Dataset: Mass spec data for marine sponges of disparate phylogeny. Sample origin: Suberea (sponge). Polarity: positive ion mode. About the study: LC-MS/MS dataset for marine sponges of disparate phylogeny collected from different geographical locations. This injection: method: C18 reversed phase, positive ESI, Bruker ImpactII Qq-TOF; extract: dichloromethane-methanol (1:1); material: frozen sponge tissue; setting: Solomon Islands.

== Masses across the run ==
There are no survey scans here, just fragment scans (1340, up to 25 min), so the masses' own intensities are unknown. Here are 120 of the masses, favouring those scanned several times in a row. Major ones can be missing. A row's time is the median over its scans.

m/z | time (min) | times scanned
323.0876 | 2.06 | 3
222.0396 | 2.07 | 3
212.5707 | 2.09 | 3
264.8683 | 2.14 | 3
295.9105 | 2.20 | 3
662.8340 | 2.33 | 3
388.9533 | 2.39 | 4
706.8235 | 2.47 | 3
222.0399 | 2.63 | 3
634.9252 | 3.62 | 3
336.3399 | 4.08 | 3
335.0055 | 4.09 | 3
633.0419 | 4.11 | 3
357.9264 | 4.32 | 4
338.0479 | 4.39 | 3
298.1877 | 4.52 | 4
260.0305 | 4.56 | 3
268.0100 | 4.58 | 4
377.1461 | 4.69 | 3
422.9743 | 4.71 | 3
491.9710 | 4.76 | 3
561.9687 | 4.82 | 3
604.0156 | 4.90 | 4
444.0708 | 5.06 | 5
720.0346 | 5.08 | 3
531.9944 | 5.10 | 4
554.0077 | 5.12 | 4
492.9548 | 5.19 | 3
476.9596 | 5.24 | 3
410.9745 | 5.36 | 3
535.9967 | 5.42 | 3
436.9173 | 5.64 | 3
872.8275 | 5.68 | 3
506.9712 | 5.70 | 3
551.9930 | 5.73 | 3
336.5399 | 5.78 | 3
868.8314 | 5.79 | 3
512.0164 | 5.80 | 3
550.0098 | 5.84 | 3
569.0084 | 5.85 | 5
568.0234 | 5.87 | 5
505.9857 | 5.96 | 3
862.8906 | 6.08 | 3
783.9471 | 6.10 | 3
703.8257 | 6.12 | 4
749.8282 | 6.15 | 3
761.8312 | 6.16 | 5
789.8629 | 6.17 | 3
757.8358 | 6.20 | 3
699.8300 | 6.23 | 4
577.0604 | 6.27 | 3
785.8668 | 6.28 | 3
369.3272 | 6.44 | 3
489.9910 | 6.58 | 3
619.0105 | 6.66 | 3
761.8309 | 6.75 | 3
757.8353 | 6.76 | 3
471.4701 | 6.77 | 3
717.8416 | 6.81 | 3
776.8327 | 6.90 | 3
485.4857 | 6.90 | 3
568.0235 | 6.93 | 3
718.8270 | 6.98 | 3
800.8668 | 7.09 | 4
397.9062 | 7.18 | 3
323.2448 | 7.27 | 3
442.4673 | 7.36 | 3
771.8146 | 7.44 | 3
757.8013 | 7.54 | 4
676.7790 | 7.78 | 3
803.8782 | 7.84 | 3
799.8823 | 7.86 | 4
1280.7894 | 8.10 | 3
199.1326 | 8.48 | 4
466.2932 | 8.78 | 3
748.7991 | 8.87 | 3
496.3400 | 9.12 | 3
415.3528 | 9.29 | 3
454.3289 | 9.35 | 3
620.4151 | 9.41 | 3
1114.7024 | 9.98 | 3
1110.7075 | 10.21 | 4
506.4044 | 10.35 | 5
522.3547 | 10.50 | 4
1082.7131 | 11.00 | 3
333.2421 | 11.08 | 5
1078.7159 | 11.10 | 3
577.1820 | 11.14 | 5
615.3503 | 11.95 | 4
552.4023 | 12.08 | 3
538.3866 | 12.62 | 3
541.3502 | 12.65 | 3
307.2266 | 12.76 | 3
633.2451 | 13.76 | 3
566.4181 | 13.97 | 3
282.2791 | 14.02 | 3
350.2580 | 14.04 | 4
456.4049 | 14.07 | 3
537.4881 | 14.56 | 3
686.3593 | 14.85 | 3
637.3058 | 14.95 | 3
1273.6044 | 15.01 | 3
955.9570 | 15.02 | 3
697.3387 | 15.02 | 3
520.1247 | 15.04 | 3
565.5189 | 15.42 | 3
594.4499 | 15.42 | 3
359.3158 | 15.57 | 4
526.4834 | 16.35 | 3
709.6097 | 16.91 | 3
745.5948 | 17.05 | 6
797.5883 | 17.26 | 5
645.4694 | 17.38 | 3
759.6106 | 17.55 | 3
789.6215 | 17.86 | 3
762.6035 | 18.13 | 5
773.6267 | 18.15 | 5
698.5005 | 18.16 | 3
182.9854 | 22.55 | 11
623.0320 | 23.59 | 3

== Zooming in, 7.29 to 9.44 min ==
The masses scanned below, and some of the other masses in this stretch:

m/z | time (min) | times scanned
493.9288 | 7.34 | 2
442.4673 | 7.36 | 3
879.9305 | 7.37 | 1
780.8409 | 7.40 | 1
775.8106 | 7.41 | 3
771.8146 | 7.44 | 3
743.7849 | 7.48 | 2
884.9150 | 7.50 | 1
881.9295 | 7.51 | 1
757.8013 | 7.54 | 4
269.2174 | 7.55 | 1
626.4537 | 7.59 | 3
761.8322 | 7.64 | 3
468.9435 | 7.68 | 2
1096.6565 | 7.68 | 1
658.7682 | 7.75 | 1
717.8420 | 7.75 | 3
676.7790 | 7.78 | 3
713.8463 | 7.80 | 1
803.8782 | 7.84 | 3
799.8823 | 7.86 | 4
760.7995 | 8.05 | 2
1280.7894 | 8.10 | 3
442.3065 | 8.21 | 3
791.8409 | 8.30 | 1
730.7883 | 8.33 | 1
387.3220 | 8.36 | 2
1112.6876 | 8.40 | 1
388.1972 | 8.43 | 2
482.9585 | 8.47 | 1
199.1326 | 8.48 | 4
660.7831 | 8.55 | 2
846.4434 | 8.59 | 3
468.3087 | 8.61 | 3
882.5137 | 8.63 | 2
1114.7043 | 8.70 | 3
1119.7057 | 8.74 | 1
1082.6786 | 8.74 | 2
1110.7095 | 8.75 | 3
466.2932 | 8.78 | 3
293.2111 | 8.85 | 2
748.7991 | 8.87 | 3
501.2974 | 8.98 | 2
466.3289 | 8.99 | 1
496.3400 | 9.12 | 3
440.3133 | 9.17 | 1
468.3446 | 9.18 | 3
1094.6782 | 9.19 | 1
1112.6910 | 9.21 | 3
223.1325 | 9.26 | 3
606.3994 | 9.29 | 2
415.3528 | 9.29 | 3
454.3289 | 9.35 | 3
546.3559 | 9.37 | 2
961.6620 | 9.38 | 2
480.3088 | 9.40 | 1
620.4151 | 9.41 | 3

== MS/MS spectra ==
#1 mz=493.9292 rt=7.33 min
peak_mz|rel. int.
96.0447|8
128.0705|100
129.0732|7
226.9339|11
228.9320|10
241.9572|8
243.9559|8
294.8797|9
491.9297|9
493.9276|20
Likely inorganic or metal-containing ion.

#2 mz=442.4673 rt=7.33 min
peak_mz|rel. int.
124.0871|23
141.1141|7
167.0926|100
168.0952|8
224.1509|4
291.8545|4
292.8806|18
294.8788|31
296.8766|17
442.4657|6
Low-mass fragments fit 124.0871 C6H10N3+. No confident formula. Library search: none.

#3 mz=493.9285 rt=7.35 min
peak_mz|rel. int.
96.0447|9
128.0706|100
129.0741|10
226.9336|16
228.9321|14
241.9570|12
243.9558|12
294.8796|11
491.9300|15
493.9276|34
Likely inorganic or metal-containing ion.

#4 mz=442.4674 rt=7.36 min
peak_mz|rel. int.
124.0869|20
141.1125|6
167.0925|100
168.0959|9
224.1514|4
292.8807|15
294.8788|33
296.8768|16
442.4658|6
Low-mass fragments fit 124.0869 C6H10N3+. No confident formula. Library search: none.

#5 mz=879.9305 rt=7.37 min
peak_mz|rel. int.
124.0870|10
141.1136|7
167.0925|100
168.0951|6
Low-mass fragments fit 124.0870 C6H10N3+. No confident formula. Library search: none.

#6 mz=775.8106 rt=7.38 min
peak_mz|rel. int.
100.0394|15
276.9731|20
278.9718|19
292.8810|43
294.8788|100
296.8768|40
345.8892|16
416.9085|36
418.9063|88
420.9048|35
Low-mass fragments fit 100.0394 C4H6NO2+. No confident formula. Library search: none.

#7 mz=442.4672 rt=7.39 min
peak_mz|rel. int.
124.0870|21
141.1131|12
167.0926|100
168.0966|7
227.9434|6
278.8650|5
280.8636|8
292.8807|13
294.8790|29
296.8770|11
Low-mass fragments fit 141.1131 C6H13N4+, 124.0870 C6H10N3+. No confident formula. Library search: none.

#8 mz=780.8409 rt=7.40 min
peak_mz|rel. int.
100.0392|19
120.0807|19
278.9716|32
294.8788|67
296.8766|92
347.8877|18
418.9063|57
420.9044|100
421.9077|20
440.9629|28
Low-mass fragments fit 120.0807 C8H10N+, 100.0392 C4H6NO2+. No confident formula. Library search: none.

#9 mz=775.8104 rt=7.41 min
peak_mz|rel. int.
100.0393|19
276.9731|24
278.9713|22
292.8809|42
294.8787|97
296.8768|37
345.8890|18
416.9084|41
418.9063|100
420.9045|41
Low-mass fragments fit 100.0393 C4H6NO2+. No confident formula. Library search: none.

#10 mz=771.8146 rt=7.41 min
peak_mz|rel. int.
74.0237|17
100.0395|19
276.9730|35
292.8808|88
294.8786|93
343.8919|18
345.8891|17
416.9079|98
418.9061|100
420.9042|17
Low-mass fragments fit 100.0395 C4H6NO2+, 74.0237 C2H4NO2+. No confident formula. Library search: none.

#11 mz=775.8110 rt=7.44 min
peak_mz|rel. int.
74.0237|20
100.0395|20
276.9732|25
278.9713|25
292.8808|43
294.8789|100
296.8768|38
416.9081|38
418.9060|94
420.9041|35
Low-mass fragments fit 100.0395 C4H6NO2+, 74.0237 C2H4NO2+. No confident formula. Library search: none.

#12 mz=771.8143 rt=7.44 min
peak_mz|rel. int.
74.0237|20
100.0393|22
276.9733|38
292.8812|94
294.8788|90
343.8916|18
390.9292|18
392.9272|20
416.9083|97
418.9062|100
Low-mass fragments fit 100.0393 C4H6NO2+, 74.0237 C2H4NO2+. No confident formula. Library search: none.

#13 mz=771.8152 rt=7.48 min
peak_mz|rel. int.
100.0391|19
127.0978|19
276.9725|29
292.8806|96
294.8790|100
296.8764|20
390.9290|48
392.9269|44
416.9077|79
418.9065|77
Low-mass fragments fit 127.0978 C5H11N4+, 100.0391 C4H6NO2+. No confident formula. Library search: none.

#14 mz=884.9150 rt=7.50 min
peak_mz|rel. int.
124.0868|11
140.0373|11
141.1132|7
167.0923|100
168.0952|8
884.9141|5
Low-mass fragments fit 141.1132 C6H13N4+, 124.0868 C6H10N3+. No confident formula. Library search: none.

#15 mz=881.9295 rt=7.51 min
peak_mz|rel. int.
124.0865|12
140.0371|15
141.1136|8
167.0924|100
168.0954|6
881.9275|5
Low-mass fragments fit 141.1136 C6H13N4+, 124.0865 C6H10N3+. No confident formula. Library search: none.

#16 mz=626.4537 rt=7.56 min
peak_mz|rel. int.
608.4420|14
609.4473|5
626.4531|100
Ion formula probably C37H60N3O5+.
Peaks:
  626.4531 C37H60N3O5+ precursor
  608.4420 C37H58N3O4+ loss of H2O

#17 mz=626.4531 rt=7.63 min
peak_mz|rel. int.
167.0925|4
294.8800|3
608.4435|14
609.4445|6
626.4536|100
Ion formula probably C37H60N3O5+.
Peaks:
  626.4536 C37H60N3O5+ precursor
  608.4435 C37H58N3O4+ loss of H2O
Possible structures for C37H59N3O5 [M+H]+ (probability):
  11% CCCCCC1C=CC(CCCCCC(C(=O)O)C(O)CCC2(O)CC(CC3=CCNC(N)=C3)CC2CC2=NC=CC2)C(O)C1 (in silico)
  8% CCCCCC1C=CC(CCCCCC(C(=O)O)C(O)C2C=CC3C(Cc4ccnc(N)c4)C(CNCC)CC3(O)C2)C(O)C1
  81% none of these

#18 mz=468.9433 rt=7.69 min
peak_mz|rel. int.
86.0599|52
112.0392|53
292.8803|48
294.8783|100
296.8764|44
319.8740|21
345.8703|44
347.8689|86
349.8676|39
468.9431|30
Likely inorganic or metal-containing ion.

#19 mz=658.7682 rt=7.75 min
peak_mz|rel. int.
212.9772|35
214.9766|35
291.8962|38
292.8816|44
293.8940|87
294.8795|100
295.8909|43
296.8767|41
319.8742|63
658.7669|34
Likely inorganic or metal-containing ion.

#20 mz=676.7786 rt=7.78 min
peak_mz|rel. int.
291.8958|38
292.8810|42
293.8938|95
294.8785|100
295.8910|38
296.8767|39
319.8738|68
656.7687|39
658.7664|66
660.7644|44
Likely inorganic or metal-containing ion.

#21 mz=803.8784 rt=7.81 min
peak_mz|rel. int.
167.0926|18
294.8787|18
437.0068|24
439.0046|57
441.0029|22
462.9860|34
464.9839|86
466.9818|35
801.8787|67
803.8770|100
No confident formula. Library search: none.

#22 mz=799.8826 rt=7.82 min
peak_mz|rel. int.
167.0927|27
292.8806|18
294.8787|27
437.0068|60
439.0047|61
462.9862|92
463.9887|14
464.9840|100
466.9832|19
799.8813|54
No confident formula. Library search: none.

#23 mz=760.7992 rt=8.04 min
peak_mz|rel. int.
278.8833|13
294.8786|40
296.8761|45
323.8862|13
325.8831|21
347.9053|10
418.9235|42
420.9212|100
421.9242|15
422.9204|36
No confident formula. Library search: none.

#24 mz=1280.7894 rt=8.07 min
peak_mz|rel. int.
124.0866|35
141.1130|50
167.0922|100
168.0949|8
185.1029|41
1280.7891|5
Low-mass fragments fit 141.1130 C6H13N4+, 124.0866 C6H10N3+. No confident formula. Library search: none.

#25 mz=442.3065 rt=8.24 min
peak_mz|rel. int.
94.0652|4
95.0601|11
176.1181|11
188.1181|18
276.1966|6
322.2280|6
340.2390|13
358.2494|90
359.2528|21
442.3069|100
C26H40N3O3+; most likely C26H39N3O3 as [M+H]+. No structure assigned.
Peaks:
  442.3069 C26H40N3O3+ precursor
  322.2280 C21H28N3+ loss of C5H12O3
  188.1181 C11H14N3+
  176.1181 C10H14N3+
  95.0601 C5H7N2+
  94.0652 C6H8N+

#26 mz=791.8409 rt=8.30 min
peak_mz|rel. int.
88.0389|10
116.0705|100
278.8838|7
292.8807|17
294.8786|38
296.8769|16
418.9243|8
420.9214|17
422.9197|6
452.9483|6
Low-mass fragments fit 116.0705 C5H10NO2+, 88.0389 C3H6NO2+. No confident formula. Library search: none.

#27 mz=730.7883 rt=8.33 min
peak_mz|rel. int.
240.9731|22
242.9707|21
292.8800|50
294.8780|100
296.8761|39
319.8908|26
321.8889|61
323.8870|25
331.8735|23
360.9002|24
No confident formula. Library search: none.

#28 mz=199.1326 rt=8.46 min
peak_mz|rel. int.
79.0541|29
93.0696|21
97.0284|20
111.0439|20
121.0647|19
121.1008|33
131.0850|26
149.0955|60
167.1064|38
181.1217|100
Composition C11H19O3+; not identified further.
Peaks:
  181.1217 C11H17O2+ loss of H2O
  167.1064 C10H15O2+ loss of CH4O
  149.0955 C10H13O+
  131.0850 C10H11+
  121.1008 C9H13+ loss of C2H6O3
  121.0647 C8H9O+
  111.0439 C6H7O2+ loss of C5H12O
  97.0284 C5H5O2+ loss of C6H14O
  93.0696 C7H9+ loss of C4H10O3
  79.0541 C6H7+ loss of C5H12O3

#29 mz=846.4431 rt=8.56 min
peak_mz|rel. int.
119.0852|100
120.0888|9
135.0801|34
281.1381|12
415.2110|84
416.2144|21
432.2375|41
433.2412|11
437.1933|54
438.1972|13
Low-mass fragments fit 135.0801 C9H11O+, 119.0852 C9H11+. No confident formula. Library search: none.

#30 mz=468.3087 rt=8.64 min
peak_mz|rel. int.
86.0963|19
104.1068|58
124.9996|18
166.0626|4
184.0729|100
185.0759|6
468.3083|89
Fragments are those of a lysophosphatidylcholine. Mass fits LPC 14:0, C22H46NO7P, as [M+H]+. The spectrum gives chain length, not branching or attachment site.
Peaks:
  468.3083 C22H47NO7P+ precursor
  184.0729 C5H15NO4P+
  166.0626 C5H13NO3P+
  124.9996 C2H6O4P+
  104.1068 C5H14NO+
  86.0963 C5H12N+

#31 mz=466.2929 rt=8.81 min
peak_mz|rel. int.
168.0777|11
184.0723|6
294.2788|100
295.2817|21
Composition C22H45NO7P+; not identified further. Likely class: Glycerophospholipids.
Peaks:
  294.2788 C19H36NO+ loss of C3H9O6P
  184.0723 C5H15NO4P+
  168.0777 C5H15NO3P+

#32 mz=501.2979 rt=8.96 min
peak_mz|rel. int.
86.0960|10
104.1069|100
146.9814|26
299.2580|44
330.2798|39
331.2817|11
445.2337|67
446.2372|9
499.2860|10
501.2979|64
Neutral losses: C4H8 to 445.2337. Low-mass fragments fit 104.1069 C5H14NO+, 86.0960 C5H12N+. No confident formula. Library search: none.

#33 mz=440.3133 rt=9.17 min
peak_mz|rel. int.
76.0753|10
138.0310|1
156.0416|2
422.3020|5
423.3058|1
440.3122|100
Neutral losses: H2O to 422.3020. Tentative formulas, best first: C21H47NO6P+ 0.77; C26H43NNaO3+ 0.19. If right, neutral C21H46NO6P, [M+H]+. Under C21H47NO6P+: fragment formulas: 422.3020 C21H45NO5P+, 156.0416 C3H11NO4P+, 138.0310 C3H9NO3P+, 76.0753 C3H10NO+. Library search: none.

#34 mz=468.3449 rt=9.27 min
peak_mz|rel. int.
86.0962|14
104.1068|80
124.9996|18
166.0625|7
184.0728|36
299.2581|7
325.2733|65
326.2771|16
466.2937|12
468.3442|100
Probably LPC O-15:0, C23H50NO6P, as [M+H]+.
Peaks:
  468.3442 C23H51NO6P+ precursor
  325.2733 C20H37O3+
  299.2581 C18H35O3+
  184.0728 C5H15NO4P+
  166.0625 C5H13NO3P+
  124.9996 C2H6O4P+
  104.1068 C5H14NO+
  86.0962 C5H12N+

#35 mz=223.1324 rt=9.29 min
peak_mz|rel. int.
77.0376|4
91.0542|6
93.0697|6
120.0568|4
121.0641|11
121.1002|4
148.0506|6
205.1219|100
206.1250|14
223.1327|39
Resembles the [M+H]+ spectrum of 1-[4-hydroxy-3-(2-hydroxyethyl)phenyl]ethanone (CC(=O)c1ccc(O)c(CCO)c1, m/z 181.0859); the precursor differs by +C3H6. Ion C13H19O3+, neutral C13H18O3. The link is tentative.
Peaks:
  223.1327 C13H19O3+ precursor
  205.1219 C13H17O2+ loss of H2O
  121.0641 C8H9O+ loss of C5H10O2
  91.0542 C7H7+ loss of C6H12O3

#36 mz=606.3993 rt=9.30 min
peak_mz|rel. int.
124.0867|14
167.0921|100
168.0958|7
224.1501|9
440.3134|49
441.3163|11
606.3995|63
Low-mass fragments fit 124.0867 C6H10N3+. No confident formula. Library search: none.

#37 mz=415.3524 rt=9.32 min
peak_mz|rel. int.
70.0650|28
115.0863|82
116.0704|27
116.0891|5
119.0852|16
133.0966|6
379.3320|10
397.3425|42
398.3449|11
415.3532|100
C23H47N2O4+; most likely C23H46N2O4 as [M+H]+. No structure assigned. Likely class: Carboxylic acids and derivatives.
Peaks:
  415.3532 C23H47N2O4+ precursor
  397.3425 C23H45N2O3+ loss of H2O
  379.3320 C23H43N2O2+ loss of 2 H2O
  133.0966 C5H13N2O2+
  119.0852 C9H11+
  116.0704 C5H10NO2+
  115.0863 C5H11N2O+
  70.0650 C4H8N+
Possible structures for C23H46N2O4 [M+H]+ (probability):
  19% 3-hydroxyoctadecanoyl ornithine, CCCCCCCCCCCCCCCC(O)CC(=O)NC(CCCN)C(=O)O
  81% none of these

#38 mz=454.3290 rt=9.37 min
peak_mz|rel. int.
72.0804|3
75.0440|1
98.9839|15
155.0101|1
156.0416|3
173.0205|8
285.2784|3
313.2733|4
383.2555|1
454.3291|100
Tentatively CCCCCCCCCCCCCCCCOCC(O)COP(=O)(O)OCCNC or a related isomer (C22H48NO6P, [M+H]+). Likely class: Glycerophospholipids.
Peaks:
  454.3291 C22H49NO6P+ precursor
  383.2555 C18H40O6P+ loss of C4H9N
  313.2733 C19H37O3+
  285.2784 C18H37O2+ loss of C4H12NO4P
  173.0205 C3H10O6P+
  156.0416 C3H11NO4P+
  155.0101 C3H8O5P+
  98.9839 H4O4P+
  75.0440 C3H7O2+
  72.0804 C4H10N+
Possible structures for C22H48NO6P [M+H]+ (probability):
  21% CCCCCCCCCCCCCCCCOCC(O)COP(=O)(O)OCCNC
  79% none of these

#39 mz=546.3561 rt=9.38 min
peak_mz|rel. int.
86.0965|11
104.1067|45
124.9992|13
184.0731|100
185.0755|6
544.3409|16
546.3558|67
[M+H]+ of LPC 20:3, C28H52NO7P (rule-based lipid annotation).
Peaks:
  546.3558 C28H53NO7P+ precursor
  184.0731 C5H15NO4P+
  124.9992 C2H6O4P+
  104.1067 C5H14NO+
  86.0965 C5H12N+

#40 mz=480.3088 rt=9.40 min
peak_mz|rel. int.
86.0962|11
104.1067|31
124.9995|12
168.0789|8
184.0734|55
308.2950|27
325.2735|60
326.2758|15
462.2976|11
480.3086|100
Level 3: LPC 15:1 | C23H46NO7P | [M+H]+.
Peaks:
  480.3086 C23H47NO7P+ precursor
  462.2976 C23H45NO6P+ loss of H2O
  325.2735 C20H37O3+ loss of C3H10NO4P
  308.2950 C20H38NO+ loss of C3H9O6P
  184.0734 C5H15NO4P+
  168.0789 C5H15NO3P+
  124.9995 C2H6O4P+
  104.1067 C5H14NO+
  86.0962 C5H12N+

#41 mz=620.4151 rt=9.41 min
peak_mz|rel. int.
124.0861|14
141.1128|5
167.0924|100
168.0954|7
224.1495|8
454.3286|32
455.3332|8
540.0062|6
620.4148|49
Low-mass fragments fit 124.0861 C6H10N3+. No confident formula. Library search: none.

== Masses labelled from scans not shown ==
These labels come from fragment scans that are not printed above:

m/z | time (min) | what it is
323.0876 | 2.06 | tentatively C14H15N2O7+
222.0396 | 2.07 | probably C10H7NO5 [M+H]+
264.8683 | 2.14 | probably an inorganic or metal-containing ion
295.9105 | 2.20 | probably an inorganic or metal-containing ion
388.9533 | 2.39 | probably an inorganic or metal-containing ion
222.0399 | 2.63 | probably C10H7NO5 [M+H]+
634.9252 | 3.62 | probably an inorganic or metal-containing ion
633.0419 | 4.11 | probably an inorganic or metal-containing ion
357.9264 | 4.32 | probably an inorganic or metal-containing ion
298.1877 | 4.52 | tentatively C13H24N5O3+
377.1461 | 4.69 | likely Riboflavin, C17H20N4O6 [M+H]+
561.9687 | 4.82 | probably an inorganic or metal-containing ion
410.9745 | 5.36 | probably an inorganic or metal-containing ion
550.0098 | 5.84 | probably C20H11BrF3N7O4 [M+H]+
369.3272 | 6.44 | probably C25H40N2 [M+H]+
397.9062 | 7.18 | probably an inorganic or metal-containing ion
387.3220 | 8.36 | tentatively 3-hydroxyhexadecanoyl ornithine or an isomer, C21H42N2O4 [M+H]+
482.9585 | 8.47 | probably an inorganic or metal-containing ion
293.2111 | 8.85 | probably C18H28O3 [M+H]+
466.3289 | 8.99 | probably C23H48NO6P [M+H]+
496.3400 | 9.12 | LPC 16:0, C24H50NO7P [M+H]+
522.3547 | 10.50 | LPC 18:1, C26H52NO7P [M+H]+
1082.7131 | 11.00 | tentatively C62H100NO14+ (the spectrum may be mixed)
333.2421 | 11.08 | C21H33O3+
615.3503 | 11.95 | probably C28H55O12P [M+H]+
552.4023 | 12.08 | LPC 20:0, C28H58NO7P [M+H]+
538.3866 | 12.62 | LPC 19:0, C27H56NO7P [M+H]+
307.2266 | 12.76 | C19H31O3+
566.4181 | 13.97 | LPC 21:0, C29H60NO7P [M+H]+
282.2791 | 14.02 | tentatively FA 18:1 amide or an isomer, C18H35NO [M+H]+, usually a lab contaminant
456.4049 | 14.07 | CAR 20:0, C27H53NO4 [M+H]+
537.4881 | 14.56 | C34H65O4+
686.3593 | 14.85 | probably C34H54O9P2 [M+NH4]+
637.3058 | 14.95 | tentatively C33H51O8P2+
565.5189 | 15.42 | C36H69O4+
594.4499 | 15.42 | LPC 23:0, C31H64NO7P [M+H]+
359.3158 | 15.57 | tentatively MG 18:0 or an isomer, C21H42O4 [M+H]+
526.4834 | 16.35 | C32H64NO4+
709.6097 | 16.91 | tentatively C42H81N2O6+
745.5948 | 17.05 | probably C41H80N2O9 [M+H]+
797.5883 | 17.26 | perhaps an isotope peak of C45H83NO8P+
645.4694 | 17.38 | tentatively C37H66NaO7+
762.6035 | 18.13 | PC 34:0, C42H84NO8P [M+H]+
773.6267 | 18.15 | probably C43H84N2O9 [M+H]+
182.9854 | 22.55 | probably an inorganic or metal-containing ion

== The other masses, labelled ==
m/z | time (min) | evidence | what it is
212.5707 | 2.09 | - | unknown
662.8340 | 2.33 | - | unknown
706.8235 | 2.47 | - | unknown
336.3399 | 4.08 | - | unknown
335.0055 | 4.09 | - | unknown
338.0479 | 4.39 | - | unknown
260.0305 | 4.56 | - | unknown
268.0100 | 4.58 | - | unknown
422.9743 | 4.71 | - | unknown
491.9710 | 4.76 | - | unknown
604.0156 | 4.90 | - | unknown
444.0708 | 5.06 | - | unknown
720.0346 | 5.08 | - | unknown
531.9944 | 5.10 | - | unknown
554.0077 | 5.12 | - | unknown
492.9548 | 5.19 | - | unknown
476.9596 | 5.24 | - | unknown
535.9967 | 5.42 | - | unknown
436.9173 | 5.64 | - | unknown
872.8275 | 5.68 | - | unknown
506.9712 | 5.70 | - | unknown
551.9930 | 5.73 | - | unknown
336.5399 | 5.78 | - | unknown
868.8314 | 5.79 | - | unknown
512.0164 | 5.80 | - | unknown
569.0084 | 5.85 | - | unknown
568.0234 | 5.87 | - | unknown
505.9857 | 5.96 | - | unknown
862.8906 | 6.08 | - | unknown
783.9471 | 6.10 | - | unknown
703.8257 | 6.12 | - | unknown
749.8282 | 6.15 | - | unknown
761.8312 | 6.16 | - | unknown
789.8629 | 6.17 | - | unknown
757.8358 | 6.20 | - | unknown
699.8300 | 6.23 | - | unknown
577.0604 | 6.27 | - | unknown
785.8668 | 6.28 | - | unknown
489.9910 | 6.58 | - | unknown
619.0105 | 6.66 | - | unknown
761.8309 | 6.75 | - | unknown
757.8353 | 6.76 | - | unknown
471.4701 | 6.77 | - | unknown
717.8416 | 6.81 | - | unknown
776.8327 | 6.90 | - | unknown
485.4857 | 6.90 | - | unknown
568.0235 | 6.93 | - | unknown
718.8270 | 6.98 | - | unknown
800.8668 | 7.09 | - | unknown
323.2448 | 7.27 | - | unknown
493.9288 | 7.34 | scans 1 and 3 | probably an inorganic or metal-containing ion
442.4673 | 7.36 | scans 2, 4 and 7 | unknown
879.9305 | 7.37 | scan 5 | unknown
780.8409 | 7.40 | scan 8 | unknown
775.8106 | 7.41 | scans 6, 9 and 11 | unknown
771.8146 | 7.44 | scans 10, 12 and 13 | unknown
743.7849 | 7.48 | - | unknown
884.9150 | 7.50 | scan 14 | unknown
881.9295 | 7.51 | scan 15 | unknown
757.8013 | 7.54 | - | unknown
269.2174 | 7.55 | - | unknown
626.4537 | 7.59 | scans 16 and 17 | tentatively C37H60N3O5+
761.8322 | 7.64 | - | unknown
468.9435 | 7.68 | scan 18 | probably an inorganic or metal-containing ion
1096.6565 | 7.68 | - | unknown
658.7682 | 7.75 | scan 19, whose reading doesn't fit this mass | unknown
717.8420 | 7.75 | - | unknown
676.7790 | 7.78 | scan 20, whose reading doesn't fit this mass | unknown
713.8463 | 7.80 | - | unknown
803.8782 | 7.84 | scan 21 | unknown
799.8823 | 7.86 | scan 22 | unknown
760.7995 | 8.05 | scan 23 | unknown
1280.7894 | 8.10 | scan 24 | unknown
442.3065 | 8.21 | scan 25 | probably C26H39N3O3 [M+H]+
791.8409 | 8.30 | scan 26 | unknown
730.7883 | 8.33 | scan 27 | unknown
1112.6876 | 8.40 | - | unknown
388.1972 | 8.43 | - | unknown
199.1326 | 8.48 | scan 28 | C11H19O3+
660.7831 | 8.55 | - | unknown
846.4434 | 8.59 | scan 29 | unknown
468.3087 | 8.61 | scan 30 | LPC 14:0, C22H46NO7P [M+H]+
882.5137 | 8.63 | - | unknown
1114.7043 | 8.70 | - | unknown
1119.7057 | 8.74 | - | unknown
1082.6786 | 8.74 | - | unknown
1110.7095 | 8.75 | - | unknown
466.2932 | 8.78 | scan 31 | C22H45NO7P+
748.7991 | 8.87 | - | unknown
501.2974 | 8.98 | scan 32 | unknown
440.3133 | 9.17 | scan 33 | unknown
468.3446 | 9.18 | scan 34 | likely LPC O-15:0, C23H50NO6P [M+H]+
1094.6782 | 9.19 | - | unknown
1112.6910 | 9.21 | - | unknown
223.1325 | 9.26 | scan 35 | probably C13H18O3 [M+H]+
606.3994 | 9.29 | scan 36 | unknown
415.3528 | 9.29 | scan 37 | probably C23H46N2O4 [M+H]+
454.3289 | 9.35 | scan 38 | tentatively CCCCCCCCCCCCCCCCOCC(O)COP(=O)(O)OCCNC or an isomer, C22H48NO6P [M+H]+
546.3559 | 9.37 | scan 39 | LPC 20:3, C28H52NO7P [M+H]+
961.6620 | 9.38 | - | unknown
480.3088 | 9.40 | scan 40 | LPC 15:1, C23H46NO7P [M+H]+
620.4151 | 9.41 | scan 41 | unknown
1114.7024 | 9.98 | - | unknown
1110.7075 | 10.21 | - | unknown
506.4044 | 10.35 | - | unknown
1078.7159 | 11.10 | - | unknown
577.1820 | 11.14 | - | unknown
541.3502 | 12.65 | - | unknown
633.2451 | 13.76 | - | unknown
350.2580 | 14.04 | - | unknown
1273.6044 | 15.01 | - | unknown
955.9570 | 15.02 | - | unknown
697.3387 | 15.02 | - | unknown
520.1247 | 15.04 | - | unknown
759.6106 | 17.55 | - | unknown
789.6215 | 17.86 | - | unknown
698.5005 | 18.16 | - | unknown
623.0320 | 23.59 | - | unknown